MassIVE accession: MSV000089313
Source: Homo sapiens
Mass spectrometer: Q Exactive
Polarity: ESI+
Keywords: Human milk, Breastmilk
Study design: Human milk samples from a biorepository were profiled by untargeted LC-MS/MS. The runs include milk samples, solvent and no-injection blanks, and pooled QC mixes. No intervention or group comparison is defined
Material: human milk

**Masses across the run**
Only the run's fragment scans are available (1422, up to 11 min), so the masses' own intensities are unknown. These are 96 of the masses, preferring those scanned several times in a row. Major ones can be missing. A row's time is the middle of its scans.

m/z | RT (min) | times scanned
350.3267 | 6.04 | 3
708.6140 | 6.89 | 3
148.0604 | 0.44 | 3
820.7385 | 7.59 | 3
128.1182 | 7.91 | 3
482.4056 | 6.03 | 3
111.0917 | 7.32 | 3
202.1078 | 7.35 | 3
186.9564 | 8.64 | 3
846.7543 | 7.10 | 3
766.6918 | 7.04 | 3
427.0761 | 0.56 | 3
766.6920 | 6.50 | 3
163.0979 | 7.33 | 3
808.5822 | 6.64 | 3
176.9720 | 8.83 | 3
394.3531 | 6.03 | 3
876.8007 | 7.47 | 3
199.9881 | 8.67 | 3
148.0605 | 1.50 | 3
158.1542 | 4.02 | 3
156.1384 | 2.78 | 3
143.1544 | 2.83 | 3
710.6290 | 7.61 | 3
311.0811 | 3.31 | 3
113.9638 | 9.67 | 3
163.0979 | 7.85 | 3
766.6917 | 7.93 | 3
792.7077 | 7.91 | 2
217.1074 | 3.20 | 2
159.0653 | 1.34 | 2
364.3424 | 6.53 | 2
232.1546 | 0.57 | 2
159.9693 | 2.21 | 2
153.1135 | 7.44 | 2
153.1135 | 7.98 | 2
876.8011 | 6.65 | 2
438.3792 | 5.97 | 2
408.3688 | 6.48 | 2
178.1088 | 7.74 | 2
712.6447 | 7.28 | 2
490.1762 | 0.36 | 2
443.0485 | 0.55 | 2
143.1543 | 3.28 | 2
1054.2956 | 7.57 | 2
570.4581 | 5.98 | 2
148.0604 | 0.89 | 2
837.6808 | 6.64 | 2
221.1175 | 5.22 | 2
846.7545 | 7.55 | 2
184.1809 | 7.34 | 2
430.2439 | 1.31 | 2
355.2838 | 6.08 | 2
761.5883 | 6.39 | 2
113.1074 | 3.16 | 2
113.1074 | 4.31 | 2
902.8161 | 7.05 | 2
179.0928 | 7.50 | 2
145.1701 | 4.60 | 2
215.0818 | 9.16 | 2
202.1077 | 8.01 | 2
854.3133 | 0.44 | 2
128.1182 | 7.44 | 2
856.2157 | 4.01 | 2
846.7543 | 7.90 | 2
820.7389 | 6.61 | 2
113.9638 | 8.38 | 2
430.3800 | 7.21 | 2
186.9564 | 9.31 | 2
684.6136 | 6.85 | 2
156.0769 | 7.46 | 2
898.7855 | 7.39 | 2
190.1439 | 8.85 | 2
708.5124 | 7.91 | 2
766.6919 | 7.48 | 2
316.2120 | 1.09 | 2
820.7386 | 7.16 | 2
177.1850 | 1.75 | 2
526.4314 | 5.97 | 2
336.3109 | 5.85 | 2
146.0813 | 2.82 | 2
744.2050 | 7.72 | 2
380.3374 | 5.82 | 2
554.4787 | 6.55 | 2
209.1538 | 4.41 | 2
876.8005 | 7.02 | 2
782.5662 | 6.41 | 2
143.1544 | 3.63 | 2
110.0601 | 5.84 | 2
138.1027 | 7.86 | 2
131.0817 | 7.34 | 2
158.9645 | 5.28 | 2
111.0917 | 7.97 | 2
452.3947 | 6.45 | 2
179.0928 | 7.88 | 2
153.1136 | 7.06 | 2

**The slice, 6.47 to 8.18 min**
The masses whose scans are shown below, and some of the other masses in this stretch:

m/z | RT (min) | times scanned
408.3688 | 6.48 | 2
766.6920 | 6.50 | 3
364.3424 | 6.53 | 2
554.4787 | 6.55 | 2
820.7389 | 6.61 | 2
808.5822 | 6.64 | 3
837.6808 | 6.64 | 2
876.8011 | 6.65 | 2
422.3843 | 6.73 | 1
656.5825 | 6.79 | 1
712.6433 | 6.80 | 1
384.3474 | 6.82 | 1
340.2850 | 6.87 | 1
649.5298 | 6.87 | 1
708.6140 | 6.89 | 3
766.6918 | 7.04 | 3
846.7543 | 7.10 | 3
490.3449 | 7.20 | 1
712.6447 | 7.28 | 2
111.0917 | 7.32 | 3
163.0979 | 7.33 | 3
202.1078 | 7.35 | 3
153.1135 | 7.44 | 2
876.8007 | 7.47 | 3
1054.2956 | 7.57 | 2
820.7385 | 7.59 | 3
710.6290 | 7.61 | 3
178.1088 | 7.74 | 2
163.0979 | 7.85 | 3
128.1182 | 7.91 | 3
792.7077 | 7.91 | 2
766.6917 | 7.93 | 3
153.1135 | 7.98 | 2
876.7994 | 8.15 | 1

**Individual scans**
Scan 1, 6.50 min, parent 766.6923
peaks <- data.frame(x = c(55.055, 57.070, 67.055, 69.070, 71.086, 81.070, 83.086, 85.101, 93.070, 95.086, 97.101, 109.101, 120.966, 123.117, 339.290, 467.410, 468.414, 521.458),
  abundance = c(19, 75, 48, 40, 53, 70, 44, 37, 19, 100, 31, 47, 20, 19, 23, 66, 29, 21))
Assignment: [M+NH4]+ of TG 44:1, C47H88O6 (rule-based lipid annotation).
Fragment ions:
55.055 C4H7+
57.070 C4H9+
67.055 C5H7+
69.070 C5H9+
71.086 C5H11+
81.070 C6H9+
83.086 C6H11+
85.101 C6H13+
93.070 C7H9+
95.086 C7H11+
97.101 C7H13+
109.101 C8H13+
123.117 C9H15+
339.290 C21H39O3+
467.410 C29H55O4+
521.458 C33H61O4+

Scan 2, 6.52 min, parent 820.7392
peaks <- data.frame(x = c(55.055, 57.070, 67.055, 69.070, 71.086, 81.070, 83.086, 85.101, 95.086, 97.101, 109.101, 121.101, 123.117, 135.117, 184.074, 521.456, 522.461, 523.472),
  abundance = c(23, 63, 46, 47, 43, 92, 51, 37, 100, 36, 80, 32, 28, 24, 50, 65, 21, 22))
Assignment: [M+NH4]+ of TG 48:2, C51H94O6 (rule-based lipid annotation).
Fragment ions:
55.055 C4H7+
57.070 C4H9+
67.055 C5H7+
69.070 C5H9+
71.086 C5H11+
81.070 C6H9+
83.086 C6H11+
85.101 C6H13+
95.086 C7H11+
97.101 C7H13+
109.101 C8H13+
121.101 C9H13+
123.117 C9H15+
135.117 C10H15+
521.456 C33H61O4+
523.472 C33H63O4+

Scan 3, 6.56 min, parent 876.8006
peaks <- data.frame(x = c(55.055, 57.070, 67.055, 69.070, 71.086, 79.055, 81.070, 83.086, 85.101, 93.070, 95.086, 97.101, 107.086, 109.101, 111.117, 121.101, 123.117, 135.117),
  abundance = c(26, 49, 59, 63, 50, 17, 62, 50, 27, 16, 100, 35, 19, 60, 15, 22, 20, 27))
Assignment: Tentative composition C55H106NO6+.
Fragment ions:
55.055 C4H7+
57.070 C4H9+
67.055 C5H7+
69.070 C5H9+
71.086 C5H11+
79.055 C6H7+
81.070 C6H9+
83.086 C6H11+
85.101 C6H13+
93.070 C7H9+
95.086 C7H11+
97.101 C7H13+
107.086 C8H11+
109.101 C8H13+
111.117 C8H15+
121.101 C9H13+
123.117 C9H15+
135.117 C10H15+

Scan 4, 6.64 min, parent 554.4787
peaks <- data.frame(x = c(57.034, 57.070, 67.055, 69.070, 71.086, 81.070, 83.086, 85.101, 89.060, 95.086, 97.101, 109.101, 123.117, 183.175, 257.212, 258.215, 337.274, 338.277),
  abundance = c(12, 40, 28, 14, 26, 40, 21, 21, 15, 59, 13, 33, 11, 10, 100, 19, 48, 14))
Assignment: [M+NH4]+ of DG 12:0_18:2, C33H60O5 (rule-based lipid annotation).
Fragment ions:
57.034 C3H5O+
57.070 C4H9+
67.055 C5H7+
69.070 C5H9+
71.086 C5H11+
81.070 C6H9+
83.086 C6H11+
85.101 C6H13+
95.086 C7H11+
97.101 C7H13+
109.101 C8H13+
123.117 C9H15+
183.175 C12H23O+
257.212 C15H29O3+
337.274 C21H37O3+

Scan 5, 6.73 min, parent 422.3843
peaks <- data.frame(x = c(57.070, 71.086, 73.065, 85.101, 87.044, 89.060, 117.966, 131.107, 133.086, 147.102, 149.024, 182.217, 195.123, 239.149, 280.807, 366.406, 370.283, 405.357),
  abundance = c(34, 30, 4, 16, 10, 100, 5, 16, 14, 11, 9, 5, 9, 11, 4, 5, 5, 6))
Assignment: Likely formula C23H48O5 ([M+NH4]+, ion C23H52NO5+). (p = 0.94). Class: Organooxygen compounds.
Fragment ions:
57.070 C4H9+
71.086 C5H11+
73.065 C4H9O+
85.101 C6H13+
87.044 C4H7O2+
131.107 C7H15O2+
147.102 C7H15O3+
195.123 C8H19O5+
405.357 C23H49O5+
Chance of each structure for C23H48O5 [M+NH4]+:
2-[2-[2-(2-pentadecoxyethoxy)ethoxy]ethoxy]ethanol, CCCCCCCCCCCCCCCOCCOCCOCCOCCO: 45%
CCCCCCCCCCCCCOCC(C)OCC(C)OCCOCCO: 4%
something else: 51%

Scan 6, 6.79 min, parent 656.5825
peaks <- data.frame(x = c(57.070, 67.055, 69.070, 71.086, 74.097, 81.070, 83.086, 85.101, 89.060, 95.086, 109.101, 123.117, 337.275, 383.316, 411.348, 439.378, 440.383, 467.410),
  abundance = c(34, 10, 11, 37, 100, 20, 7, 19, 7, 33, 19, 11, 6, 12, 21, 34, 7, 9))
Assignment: Ion formula C39H78NO6+; adduct and structure open. (p = 1.00). Class: Glycerolipids.
Fragment ions:
57.070 C4H9+
67.055 C5H7+
69.070 C5H9+
71.086 C5H11+
81.070 C6H9+
83.086 C6H11+
85.101 C6H13+
95.086 C7H11+
109.101 C8H13+
123.117 C9H15+
337.275 C21H37O3+
383.316 C23H43O4+
411.348 C25H47O4+
439.378 C27H51O4+
467.410 C29H55O4+

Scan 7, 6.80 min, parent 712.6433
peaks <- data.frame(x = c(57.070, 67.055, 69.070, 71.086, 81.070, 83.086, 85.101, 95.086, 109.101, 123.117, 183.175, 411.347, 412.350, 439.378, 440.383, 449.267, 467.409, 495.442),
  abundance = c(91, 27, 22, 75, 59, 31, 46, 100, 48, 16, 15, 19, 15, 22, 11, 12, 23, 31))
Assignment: Level 3: TG 40:0 | C43H82O6 | [M+NH4]+.
Fragment ions:
57.070 C4H9+
67.055 C5H7+
69.070 C5H9+
71.086 C5H11+
81.070 C6H9+
83.086 C6H11+
85.101 C6H13+
95.086 C7H11+
109.101 C8H13+
123.117 C9H15+
183.175 C12H23O+
411.347 C25H47O4+
439.378 C27H51O4+
467.409 C29H55O4+
495.442 C31H59O4+

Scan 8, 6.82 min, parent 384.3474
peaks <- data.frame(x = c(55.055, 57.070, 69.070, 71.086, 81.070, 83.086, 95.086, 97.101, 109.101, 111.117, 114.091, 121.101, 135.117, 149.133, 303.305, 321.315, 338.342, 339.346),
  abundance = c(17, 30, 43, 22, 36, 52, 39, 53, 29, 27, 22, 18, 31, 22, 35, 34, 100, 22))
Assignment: Likely formula C23H45NO3 ([M+H]+, ion C23H46NO3+). (p = 0.98).
Fragment ions:
55.055 C4H7+
57.070 C4H9+
69.070 C5H9+
71.086 C5H11+
81.070 C6H9+
83.086 C6H11+
95.086 C7H11+
97.101 C7H13+
109.101 C8H13+
111.117 C8H15+
114.091 C6H12NO+
121.101 C9H13+
135.117 C10H15+
149.133 C11H17+
303.305 C22H39+
321.315 C22H41O+
338.342 C22H44NO+

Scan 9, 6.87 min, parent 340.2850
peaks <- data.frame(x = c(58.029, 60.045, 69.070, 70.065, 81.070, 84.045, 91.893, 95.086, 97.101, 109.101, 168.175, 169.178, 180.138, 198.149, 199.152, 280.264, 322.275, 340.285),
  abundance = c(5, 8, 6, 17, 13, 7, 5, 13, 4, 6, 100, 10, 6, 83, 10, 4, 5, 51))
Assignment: Ion formula C20H38NO3+; adduct and structure open. (p = 0.99).
Fragment ions:
58.029 C2H4NO+
60.045 C2H6NO+
69.070 C5H9+
70.065 C4H8N+
81.070 C6H9+
84.045 C4H6NO+
95.086 C7H11+
97.101 C7H13+
109.101 C8H13+
168.175 C11H22N+
180.138 C11H18NO+
198.149 C11H20NO2+
322.275 C20H36NO2+
340.285 C20H38NO3+ precursor

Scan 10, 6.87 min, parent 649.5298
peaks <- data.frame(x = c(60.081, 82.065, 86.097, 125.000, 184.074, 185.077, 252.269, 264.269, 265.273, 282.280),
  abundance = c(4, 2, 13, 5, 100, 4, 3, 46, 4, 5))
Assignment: sphingomyelin; SM 30:0;O2; C35H73N2O6P; [M+H]+.
Fragment ions:
86.097 C5H12N+
125.000 C2H6O4P+
184.074 C5H15NO4P+
264.269 C18H34N+
282.280 C18H36NO+

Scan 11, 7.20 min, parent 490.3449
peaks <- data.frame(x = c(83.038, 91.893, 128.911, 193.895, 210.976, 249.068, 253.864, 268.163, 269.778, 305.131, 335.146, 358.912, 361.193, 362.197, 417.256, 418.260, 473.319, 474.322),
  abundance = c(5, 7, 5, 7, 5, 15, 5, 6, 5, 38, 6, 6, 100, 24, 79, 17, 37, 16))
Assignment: Ion formula C29H49NO3P+; adduct and structure open. This ion alone may not settle the call. (p = 0.93).
Fragment ions:
249.068 C13H14O3P+
305.131 C17H22O3P+
361.193 C21H30O3P+
417.256 C25H38O3P+
473.319 C29H46O3P+

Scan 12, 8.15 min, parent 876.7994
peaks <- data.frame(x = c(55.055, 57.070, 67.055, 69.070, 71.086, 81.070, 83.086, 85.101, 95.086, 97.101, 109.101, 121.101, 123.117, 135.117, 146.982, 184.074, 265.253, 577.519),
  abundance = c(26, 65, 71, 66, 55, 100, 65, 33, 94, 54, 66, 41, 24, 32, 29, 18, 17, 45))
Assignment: Ion formula C55H106NO6+; adduct and structure open. (p = 0.96).
Fragment ions:
55.055 C4H7+
57.070 C4H9+
67.055 C5H7+
69.070 C5H9+
71.086 C5H11+
81.070 C6H9+
83.086 C6H11+
85.101 C6H13+
95.086 C7H11+
97.101 C7H13+
109.101 C8H13+
121.101 C9H13+
123.117 C9H15+
135.117 C10H15+
265.253 C18H33O+
577.519 C37H69O4+

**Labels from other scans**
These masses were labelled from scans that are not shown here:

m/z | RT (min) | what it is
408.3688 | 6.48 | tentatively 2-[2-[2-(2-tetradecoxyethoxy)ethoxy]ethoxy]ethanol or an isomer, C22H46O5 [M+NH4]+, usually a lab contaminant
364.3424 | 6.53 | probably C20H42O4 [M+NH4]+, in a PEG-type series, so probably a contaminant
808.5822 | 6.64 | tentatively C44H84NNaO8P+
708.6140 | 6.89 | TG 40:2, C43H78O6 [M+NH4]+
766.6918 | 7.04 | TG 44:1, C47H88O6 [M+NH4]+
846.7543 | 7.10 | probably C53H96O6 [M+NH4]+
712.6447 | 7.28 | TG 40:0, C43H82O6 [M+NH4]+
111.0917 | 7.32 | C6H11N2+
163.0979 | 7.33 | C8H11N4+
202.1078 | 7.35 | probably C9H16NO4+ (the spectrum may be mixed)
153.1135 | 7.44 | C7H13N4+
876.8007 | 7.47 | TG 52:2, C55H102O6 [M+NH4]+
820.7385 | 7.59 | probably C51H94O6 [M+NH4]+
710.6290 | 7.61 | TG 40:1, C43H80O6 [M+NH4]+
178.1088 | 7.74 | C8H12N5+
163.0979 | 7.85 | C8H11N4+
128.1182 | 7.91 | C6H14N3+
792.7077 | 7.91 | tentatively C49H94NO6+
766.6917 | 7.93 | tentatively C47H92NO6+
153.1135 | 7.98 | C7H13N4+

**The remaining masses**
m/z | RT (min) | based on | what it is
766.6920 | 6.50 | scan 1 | TG 44:1, C47H88O6 [M+NH4]+
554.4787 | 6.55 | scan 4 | DG 12:0_18:2, C33H60O5 [M+NH4]+
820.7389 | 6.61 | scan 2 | TG 48:2, C51H94O6 [M+NH4]+
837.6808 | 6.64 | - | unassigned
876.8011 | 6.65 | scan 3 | tentatively C55H106NO6+
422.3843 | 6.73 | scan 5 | probably C23H48O5 [M+NH4]+
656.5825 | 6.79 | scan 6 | C39H78NO6+
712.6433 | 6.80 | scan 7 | TG 40:0, C43H82O6 [M+NH4]+
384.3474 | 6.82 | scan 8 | probably C23H45NO3 [M+H]+
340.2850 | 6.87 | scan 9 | C20H38NO3+
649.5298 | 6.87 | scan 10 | SM 30:0;O2, C35H73N2O6P [M+H]+
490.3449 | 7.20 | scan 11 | probably C29H49NO3P+
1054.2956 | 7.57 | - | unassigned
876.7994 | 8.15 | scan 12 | C55H106NO6+